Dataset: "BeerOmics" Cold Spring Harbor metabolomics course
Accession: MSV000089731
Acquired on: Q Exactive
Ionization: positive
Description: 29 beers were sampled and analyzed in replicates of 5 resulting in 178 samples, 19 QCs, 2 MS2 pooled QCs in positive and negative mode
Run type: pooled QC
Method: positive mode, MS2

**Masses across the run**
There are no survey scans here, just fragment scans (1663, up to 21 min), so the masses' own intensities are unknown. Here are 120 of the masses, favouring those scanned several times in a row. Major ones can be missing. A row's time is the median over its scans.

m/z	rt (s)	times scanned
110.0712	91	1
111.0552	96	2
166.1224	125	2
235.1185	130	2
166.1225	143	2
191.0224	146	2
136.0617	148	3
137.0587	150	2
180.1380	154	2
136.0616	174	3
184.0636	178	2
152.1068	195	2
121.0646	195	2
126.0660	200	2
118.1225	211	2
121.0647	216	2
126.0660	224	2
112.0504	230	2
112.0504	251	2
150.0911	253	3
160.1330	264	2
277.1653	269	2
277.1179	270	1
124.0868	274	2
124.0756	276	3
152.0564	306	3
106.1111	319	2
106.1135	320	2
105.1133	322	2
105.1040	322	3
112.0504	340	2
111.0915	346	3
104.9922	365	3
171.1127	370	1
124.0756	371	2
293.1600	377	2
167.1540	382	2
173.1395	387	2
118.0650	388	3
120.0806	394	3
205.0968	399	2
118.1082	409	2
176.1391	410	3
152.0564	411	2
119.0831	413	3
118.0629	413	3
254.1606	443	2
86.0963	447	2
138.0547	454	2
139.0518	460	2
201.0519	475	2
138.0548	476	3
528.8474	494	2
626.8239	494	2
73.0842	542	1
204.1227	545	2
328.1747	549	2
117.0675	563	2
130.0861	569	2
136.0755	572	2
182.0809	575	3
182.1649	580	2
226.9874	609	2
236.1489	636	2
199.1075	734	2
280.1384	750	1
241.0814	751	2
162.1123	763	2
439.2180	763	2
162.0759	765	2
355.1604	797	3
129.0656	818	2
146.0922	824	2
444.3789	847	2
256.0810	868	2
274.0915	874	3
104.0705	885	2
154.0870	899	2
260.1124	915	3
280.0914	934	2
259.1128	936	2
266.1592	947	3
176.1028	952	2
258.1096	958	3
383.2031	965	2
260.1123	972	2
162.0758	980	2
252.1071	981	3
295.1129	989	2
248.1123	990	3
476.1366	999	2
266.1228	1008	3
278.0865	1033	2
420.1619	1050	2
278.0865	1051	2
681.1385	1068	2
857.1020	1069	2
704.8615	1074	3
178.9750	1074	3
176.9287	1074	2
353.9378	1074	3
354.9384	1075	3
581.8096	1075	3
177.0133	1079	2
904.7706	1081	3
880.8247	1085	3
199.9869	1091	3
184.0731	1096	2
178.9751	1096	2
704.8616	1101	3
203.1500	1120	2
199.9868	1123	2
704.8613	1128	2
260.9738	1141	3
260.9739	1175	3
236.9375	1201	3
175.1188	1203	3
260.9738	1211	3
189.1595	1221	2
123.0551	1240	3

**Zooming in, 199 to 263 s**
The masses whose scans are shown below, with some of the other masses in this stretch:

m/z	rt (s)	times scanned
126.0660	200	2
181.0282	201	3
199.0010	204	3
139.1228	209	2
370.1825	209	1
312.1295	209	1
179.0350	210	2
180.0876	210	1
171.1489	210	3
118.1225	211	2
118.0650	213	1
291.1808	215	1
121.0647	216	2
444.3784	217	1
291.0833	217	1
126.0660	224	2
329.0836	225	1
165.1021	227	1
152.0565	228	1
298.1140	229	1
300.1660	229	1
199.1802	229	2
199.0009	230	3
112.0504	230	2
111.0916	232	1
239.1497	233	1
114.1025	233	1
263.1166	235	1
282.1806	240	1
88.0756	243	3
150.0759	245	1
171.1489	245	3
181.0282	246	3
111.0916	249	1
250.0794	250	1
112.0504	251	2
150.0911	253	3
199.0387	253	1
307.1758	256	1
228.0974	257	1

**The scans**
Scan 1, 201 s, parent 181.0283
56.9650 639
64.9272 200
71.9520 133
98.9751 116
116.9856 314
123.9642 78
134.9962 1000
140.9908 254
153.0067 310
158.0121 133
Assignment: Probably not a sample metabolite as such: calcium adduct ion, CaC6H9N2O2+.

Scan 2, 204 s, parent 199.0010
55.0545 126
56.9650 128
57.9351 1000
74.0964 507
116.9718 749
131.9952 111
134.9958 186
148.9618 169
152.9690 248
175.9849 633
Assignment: Likely inorganic or metal-containing ion.

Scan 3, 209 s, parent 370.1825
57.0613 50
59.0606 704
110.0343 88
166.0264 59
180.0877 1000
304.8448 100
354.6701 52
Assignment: By mass alone: 110.0343 C4H4N3O+, 59.0606 C2H7N2+. No formula scored well. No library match.

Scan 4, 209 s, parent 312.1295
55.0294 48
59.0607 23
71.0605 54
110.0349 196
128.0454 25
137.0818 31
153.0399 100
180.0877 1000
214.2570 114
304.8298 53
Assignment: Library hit: N2,N2-Dimethylguanosine; C12H17N5O5; [M+H]+; CN(C)c1nc(O)c2ncn(C3OC(CO)C(O)C3O)c2n1. Stereochemistry is not determined. Belongs to Nucleosides, nucleotides, and analogues > Purine nucleosides.
Peak assignments: 55.0294 C2H3N2+; 71.0605 C3H7N2+; 110.0349 C4H4N3O+; 128.0454 C4H6N3O2+; 137.0818 C6H9N4+; 153.0399 C5H5N4O2+; 180.0877 C7H10N5O+ (*n1cnc2c(O)nc(N(C)C)nc21)

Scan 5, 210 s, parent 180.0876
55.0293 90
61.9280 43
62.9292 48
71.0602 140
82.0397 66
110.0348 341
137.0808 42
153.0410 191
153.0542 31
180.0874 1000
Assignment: Ion C7H10N5O+, likely [M+H]+ of C7H9N5O; structure open. Likely class: Imidazopyrimidines.
Peak assignments: 55.0293 C2H3N2+; 71.0602 C3H7N2+; 82.0397 C3H4N3+ (C4H6N2O lost); 110.0348 C4H4N3O+ (C3H6N2 lost); 180.0874 precursor
Ranked candidates for C7H9N5O [M+H]+: CN(C)c1nc2nc[nH]c2c(=O)[nH]1 (0.27); none of these (0.73)

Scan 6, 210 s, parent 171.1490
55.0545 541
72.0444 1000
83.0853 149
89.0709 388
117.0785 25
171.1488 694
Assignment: Ion C9H19N2O+, likely [M+H]+ of C9H18N2O; structure open.
Peak assignments: 55.0545 C4H7+; 72.0444 C3H6NO+ (C6H13N lost); 83.0853 C6H11+ (C3H8N2O lost); 89.0709 C3H9N2O+ (C6H10 lost); 171.1488 precursor
Ranked candidates for C9H18N2O [M+H]+: 3-Cyclohexyl-1,1-dimethylurea, CN(C)C(=O)NC1CCCCC1 (0.26); none of these (0.74)

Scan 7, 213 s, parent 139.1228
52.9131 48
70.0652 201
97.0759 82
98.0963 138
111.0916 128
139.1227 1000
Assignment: Ion formula C8H15N2+; adduct and structure open.
Peak assignments: 70.0652 C4H8N+ (C4H7N lost); 97.0759 C5H9N2+ (C3H6 lost); 98.0963 C6H12N+ (C2H3N lost); 111.0916 C6H11N2+ (C2H4 lost); 139.1227 precursor

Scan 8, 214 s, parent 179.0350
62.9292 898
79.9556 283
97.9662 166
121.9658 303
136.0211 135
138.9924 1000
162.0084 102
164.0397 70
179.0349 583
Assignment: Likely inorganic or metal-containing ion.

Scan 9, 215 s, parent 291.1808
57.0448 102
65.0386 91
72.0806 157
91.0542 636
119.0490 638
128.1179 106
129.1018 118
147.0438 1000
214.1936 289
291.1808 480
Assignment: Tentative composition C15H23N4O2+. Likely class: Cinnamic acids and derivatives.
Peak assignments: 57.0448 C2H5N2+; 65.0386 C5H5+; 72.0806 C4H10N+; 91.0542 C7H7+; 119.0490 C8H7O+; 128.1179 C6H14N3+; 129.1018 C6H13N2O+; 147.0438 C9H7O2+; 291.1808 precursor
Ranked candidates for C15H22N4O2 [M+H]+: N=C(N)NCCCCCNC(=O)C=Cc1ccc(O)cc1 (in silico) (0.11); CN(CCCCNC(=O)C=Cc1ccc(O)cc1)C(=N)N (in silico) (0.04); none of these (0.85)

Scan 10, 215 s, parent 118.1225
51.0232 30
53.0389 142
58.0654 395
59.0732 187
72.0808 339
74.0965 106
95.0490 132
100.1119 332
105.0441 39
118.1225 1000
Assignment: [M+H]+ of C6H15NO; best candidate, uncertain: N,N-Diethylethanolamine, CCN(CC)CCO. Likely class: Organonitrogen compounds.
Peak assignments: 53.0389 C4H5+; 58.0654 C3H8N+ (C3H8O lost); 72.0808 C4H10N+ (C2H6O lost); 74.0965 C4H12N+ (C2H4O lost); 100.1119 C6H14N+ (H2O lost); 118.1225 precursor
Ranked candidates for C6H15NO [M+H]+: N,N-Diethylethanolamine, CCN(CC)CCO (0.58); none of these (0.42)

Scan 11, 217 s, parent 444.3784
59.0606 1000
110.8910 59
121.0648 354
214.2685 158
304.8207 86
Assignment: By mass alone: 121.0648 C8H9O+, 59.0606 C2H7N2+. Candidate ion formulas, none certain: C24H50N3O4+ 0.41. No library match.

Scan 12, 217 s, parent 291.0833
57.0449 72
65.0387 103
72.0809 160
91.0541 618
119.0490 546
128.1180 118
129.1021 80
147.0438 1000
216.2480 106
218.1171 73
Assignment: By mass alone: 129.1021 C6H13N2O+, 128.1180 C6H14N3+, 91.0541 C7H7+, 72.0809 C4H10N+, 65.0387 C5H5+, 57.0449 C2H5N2+. Candidate ion formulas, none certain: C11H11N6O4+ 0.18. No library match.

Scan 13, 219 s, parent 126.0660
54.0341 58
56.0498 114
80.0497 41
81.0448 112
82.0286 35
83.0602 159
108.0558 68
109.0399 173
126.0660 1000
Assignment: Neutral formula C5H7N3O ([M+H]+); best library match 5-methylcytosine, SMILES Cc1c[nH]c(=O)nc1N. Compound class: Organoheterocyclic compounds > Diazines.
Peak assignments: 54.0341 C3H4N+ (C2H4N2O lost); 56.0498 C3H6N+ (C2H2N2O lost); 81.0448 C4H5N2+ (CH3NO lost); 82.0286 C4H4NO+ (CH4N2 lost); 83.0602 C4H7N2+ (HNCO lost); 108.0558 C5H6N3+ (H2O lost); 109.0399 C5H5N2O+ (NH3 lost); 126.0660 precursor

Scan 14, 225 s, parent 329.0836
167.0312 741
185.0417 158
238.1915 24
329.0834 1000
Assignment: Ion formula C12H18NaO9+; adduct and structure open.
Peak assignments: 167.0312 C6H8NaO4+; 185.0417 C6H10NaO5+; 329.0834 precursor
Ranked candidates for C12H18O9 [M+Na]+: CC1OC(CO)=C(OC2OC(CO)C(O)C(O)C2O)C1=O (0.12); CC1(O)C(=O)C(OC2OC(CO)C(O)C(O)C2O)=CC1O (0.06); none of these (0.82)

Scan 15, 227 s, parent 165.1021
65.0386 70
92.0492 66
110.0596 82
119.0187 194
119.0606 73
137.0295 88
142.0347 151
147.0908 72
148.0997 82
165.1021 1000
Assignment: Ion C9H13N2O+, likely [M+H]+ of C9H12N2O; structure open.
Peak assignments: 65.0386 C5H5+; 92.0492 C6H6N+ (C3H7NO lost); 110.0596 C6H8NO+ (C3H5N lost); 119.0606 C7H7N2+ (C2H6O lost); 147.0908 C9H11N2+ (H2O lost); 148.0997 C9H12N2+•; 165.1021 precursor
Ranked candidates: (NE)-N-[[4-(dimethylamino)phenyl]methylidene]hydroxylamine, CN(C)c1ccc(C=NO)cc1 as [M+H]+ (0.08); CCC[n+]1cccc(C=NO)c1 as [M]+ (0.05); CCC[n+]1ccc(C=NO)cc1 as [M]+ (0.03); none of these (0.84)

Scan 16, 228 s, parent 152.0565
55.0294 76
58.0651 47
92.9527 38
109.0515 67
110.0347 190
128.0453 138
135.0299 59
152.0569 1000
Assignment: Ion formula C5H6N5O+; adduct and structure open. Likely class: Imidazopyrimidines.
Peak assignments: 55.0294 C2H3N2+ (C3H3N3O lost); 109.0515 C4H5N4+ (HNCO lost); 110.0347 C4H4N3O+ (CH2N2 lost); 135.0299 C5H3N4O+ (NH3 lost); 152.0569 precursor

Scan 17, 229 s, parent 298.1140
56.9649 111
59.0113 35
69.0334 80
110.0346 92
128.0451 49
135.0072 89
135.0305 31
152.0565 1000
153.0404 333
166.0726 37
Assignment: Ion formula C11H16N5O5+; adduct and structure open.
Peak assignments: 69.0334 C4H5O+; 110.0346 C4H4N3O+; 128.0451 C4H6N3O2+; 152.0565 C5H6N5O+; 153.0404 C5H5N4O2+

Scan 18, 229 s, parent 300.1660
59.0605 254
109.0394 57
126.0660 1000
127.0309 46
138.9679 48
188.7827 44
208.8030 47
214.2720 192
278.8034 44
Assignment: By mass alone: 126.0660 C5H8N3O+, 109.0394 C5H5N2O+, 59.0605 C2H7N2+. Candidate ion formulas, none certain: C12H22N5O4+ 0.38. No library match.

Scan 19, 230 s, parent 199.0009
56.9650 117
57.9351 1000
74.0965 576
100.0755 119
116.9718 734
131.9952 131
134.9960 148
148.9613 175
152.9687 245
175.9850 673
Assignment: Likely inorganic or metal-containing ion.

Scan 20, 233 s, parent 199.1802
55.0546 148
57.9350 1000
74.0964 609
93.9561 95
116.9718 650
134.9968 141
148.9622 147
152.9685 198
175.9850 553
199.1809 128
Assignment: Tentative composition C11H23N2O+. The call may need more than this one scan. Some main peaks are unassigned, so the spectrum may be mixed.

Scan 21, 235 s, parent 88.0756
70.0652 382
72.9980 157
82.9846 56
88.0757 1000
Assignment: Ion C4H10NO+, likely [M+H]+ of C4H9NO; structure open.
Peak assignments: 70.0652 C4H8N+ (H2O lost); 88.0757 precursor
Ranked candidates for C4H9NO [M+H]+: 2-(1-Aziridinyl)ethanol, OCCN1CC1 (0.26); 3-aminobut-3-en-2-ol, C=C(N)C(C)O (0.05); (1-methylaziridin-2-yl)methanol, CN1CC1CO (0.05); none of these (0.64)

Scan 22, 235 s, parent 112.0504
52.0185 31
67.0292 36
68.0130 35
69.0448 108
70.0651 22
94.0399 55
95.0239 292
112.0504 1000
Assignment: Neutral formula C4H5N3O ([M+H]+); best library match Cytosine, SMILES N=c1ccnc(O)[nH]1. Stereochemistry is not determined. (Organoheterocyclic compounds / Diazines).
Peak assignments: 52.0185 C3H2N+ (CH4N2O lost); 67.0292 C3H3N2+ (CH3NO lost); 68.0130 C3H2NO+ (CH4N2 lost); 69.0448 C3H5N2+ (HNCO lost); 94.0399 C4H4N3+ (H2O lost); 95.0239 C4H3N2O+ (NH3 lost); 112.0504 precursor

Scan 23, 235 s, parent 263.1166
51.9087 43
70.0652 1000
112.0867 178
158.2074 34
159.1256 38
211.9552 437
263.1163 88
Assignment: By mass alone: 112.0867 C5H10N3+, 70.0652 C4H8N+. No formula scored well. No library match.

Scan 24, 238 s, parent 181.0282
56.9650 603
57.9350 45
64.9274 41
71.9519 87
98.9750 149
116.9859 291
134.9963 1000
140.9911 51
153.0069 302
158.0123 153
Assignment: Probably not a sample metabolite as such: calcium adduct ion, CaC6H9N2O2+.

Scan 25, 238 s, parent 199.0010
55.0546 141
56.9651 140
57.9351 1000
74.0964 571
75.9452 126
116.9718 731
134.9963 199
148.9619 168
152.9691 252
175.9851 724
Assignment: Likely inorganic or metal-containing ion.

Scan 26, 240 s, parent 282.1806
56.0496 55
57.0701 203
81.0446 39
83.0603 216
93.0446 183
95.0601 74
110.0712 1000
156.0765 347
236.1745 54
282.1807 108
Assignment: C14H23N3O3, seen as [M+H]+. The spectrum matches His-C8:0, CCCCCCCC(=O)NC(Cc1ncc[nH]1)C(=O)O (MSI level 2).
Peak assignments: 57.0701 C4H9+ (*CCCC); 83.0603 C4H7N2+ (*Cc1ncc[nH]1); 93.0446 C5H5N2+; 95.0601 C5H7N2+; 110.0712 C5H8N3+; 156.0765 C6H10N3O2+ (*NC(Cc1ncc[nH]1)C(=O)O); 282.1807 precursor

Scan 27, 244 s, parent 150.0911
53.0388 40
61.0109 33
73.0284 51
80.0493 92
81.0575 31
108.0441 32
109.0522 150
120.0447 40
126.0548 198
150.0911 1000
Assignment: Ion formula C9H12NO+; adduct and structure open.
Peak assignments: 53.0388 C4H5+ (C5H7NO lost); 80.0493 C5H6N+ (C4H6O lost); 108.0441 C6H6NO+ (C3H6 lost); 109.0522 C6H7NO+•; 120.0447 C7H6NO+ (C2H6 lost); 150.0911 precursor

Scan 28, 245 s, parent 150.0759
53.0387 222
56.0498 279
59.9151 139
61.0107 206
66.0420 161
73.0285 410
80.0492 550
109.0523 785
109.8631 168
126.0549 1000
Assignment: By mass alone: 73.0285 C3H5O2+, 56.0498 C3H6N+. No formula scored well. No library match.

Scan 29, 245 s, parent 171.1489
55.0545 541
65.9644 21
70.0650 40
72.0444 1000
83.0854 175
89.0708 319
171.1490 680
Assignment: Ion C9H19N2O+, likely [M+H]+ of C9H18N2O; structure open.
Peak assignments: 55.0545 C4H7+; 70.0650 C4H8N+; 72.0444 C3H6NO+ (C6H13N lost); 83.0854 C6H11+ (C3H8N2O lost); 89.0708 C3H9N2O+ (C6H10 lost); 171.1490 precursor
Ranked candidates for C9H18N2O [M+H]+: 3-Cyclohexyl-1,1-dimethylurea, CN(C)C(=O)NC1CCCCC1 (0.14); none of these (0.86)

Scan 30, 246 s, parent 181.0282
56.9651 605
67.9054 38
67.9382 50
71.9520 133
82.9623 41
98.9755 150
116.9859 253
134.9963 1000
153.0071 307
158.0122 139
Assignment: Probably not a sample metabolite as such: calcium adduct ion, CaC6H9N2O2+.

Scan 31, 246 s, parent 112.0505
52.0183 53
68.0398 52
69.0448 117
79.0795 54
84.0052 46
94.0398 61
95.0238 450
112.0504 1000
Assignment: [M+H]+ of C4H5N3O; best candidate, uncertain: Cytosine, N=c1ccnc(O)[nH]1. Likely class: Diazines.
Peak assignments: 52.0183 C3H2N+ (CH4N2O lost); 69.0448 C3H5N2+ (HNCO lost); 94.0398 C4H4N3+ (H2O lost); 95.0238 C4H3N2O+ (NH3 lost); 112.0504 precursor
Ranked candidates for C4H5N3O [M+H]+: Cytosine, N=c1ccnc(O)[nH]1 (0.50); none of these (0.50)

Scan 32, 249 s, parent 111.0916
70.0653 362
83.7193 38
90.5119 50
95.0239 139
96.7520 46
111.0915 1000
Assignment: Ion formula C6H11N2+; adduct and structure open.
Peak assignments: 70.0653 C4H8N+ (C2H3N lost); 111.0915 precursor

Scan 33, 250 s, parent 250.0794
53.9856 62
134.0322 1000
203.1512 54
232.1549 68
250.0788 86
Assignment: Ion C9H13N3NaO4+, likely [M+Na]+ of C9H13N3O4; structure open.
Peak assignments: 134.0322 C4H5N3NaO+; 250.0788 precursor
Ranked candidates for C9H13N3O4 [M+Na]+: Deoxycytidine, N=c1ccn(C2CC(O)C(CO)O2)c(O)n1 (0.27); none of these (0.73)

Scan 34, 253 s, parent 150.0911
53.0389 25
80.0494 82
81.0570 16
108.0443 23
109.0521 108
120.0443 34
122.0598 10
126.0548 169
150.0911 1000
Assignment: Ion formula C9H12NO+; adduct and structure open.
Peak assignments: 53.0389 C4H5+ (C5H7NO lost); 80.0494 C5H6N+ (C4H6O lost); 108.0443 C6H6NO+ (C3H6 lost); 109.0521 C6H7NO+•; 120.0443 C7H6NO+ (C2H6 lost); 122.0598 C7H8NO+ (C2H4 lost); 150.0911 precursor

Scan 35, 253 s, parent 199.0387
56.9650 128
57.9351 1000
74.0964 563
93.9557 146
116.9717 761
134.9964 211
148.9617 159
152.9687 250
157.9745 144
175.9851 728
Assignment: Likely inorganic or metal-containing ion.

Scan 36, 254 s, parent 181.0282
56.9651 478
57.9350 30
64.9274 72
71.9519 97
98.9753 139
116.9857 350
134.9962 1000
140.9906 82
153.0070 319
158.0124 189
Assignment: Probably not a sample metabolite as such: calcium adduct ion, CaC6H9N2O2+.

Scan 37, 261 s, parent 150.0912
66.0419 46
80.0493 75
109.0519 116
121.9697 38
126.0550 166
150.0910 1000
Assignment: Ion C9H12NO+, likely [M+H]+ of C9H11NO; structure open.

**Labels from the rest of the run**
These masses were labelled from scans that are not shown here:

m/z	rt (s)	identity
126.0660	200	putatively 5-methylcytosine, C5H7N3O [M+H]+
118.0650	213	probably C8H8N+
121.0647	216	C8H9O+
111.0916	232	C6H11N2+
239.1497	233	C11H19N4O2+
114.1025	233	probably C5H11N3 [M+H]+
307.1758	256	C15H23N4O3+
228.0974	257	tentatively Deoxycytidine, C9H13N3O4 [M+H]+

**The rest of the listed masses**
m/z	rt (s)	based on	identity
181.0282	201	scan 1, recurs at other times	probably a calcium adduct ion (perhaps background, or a peak's tail)
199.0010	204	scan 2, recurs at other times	probably an inorganic or metal-containing ion (perhaps background, or a peak's tail)
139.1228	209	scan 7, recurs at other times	C8H15N2+ (perhaps background, or a peak's tail)
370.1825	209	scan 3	not assigned
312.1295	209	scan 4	putatively N2,N2-Dimethylguanosine, C12H17N5O5 [M+H]+
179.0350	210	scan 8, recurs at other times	probably an inorganic or metal-containing ion (perhaps background, or a peak's tail)
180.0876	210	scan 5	probably C7H9N5O [M+H]+
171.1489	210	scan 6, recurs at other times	probably C9H18N2O [M+H]+ (perhaps background, or a peak's tail)
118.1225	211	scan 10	tentatively N,N-Diethylethanolamine, C6H15NO [M+H]+, usually a lab contaminant
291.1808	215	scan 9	tentatively C15H23N4O2+
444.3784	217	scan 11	not assigned
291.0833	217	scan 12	not assigned
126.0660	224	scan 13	putatively 5-methylcytosine, C5H7N3O [M+H]+
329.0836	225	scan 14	C12H18NaO9+
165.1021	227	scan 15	probably C9H12N2O [M+H]+
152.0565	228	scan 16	C5H6N5O+
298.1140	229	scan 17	C11H16N5O5+
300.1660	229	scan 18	not assigned
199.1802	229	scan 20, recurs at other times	tentatively C11H23N2O+ (the spectrum may be mixed) (perhaps background, or a peak's tail)
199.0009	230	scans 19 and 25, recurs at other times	probably an inorganic or metal-containing ion (perhaps background, or a peak's tail)
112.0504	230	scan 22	putatively Cytosine, C4H5N3O [M+H]+
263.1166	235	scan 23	not assigned
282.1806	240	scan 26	putatively His-C8:0, C14H23N3O3 [M+H]+
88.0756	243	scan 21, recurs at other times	probably C4H9NO [M+H]+ (perhaps background, or a peak's tail)
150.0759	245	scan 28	not assigned
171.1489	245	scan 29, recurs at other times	probably C9H18N2O [M+H]+ (perhaps background, or a peak's tail)
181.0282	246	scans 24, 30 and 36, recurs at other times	probably a calcium adduct ion (perhaps background, or a peak's tail)
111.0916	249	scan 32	C6H11N2+
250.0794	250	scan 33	probably C9H13N3O4 [M+Na]+
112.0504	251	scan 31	tentatively Cytosine, C4H5N3O [M+H]+
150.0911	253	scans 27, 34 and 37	probably C9H11NO [M+H]+
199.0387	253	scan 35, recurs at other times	probably an inorganic or metal-containing ion (perhaps background, or a peak's tail)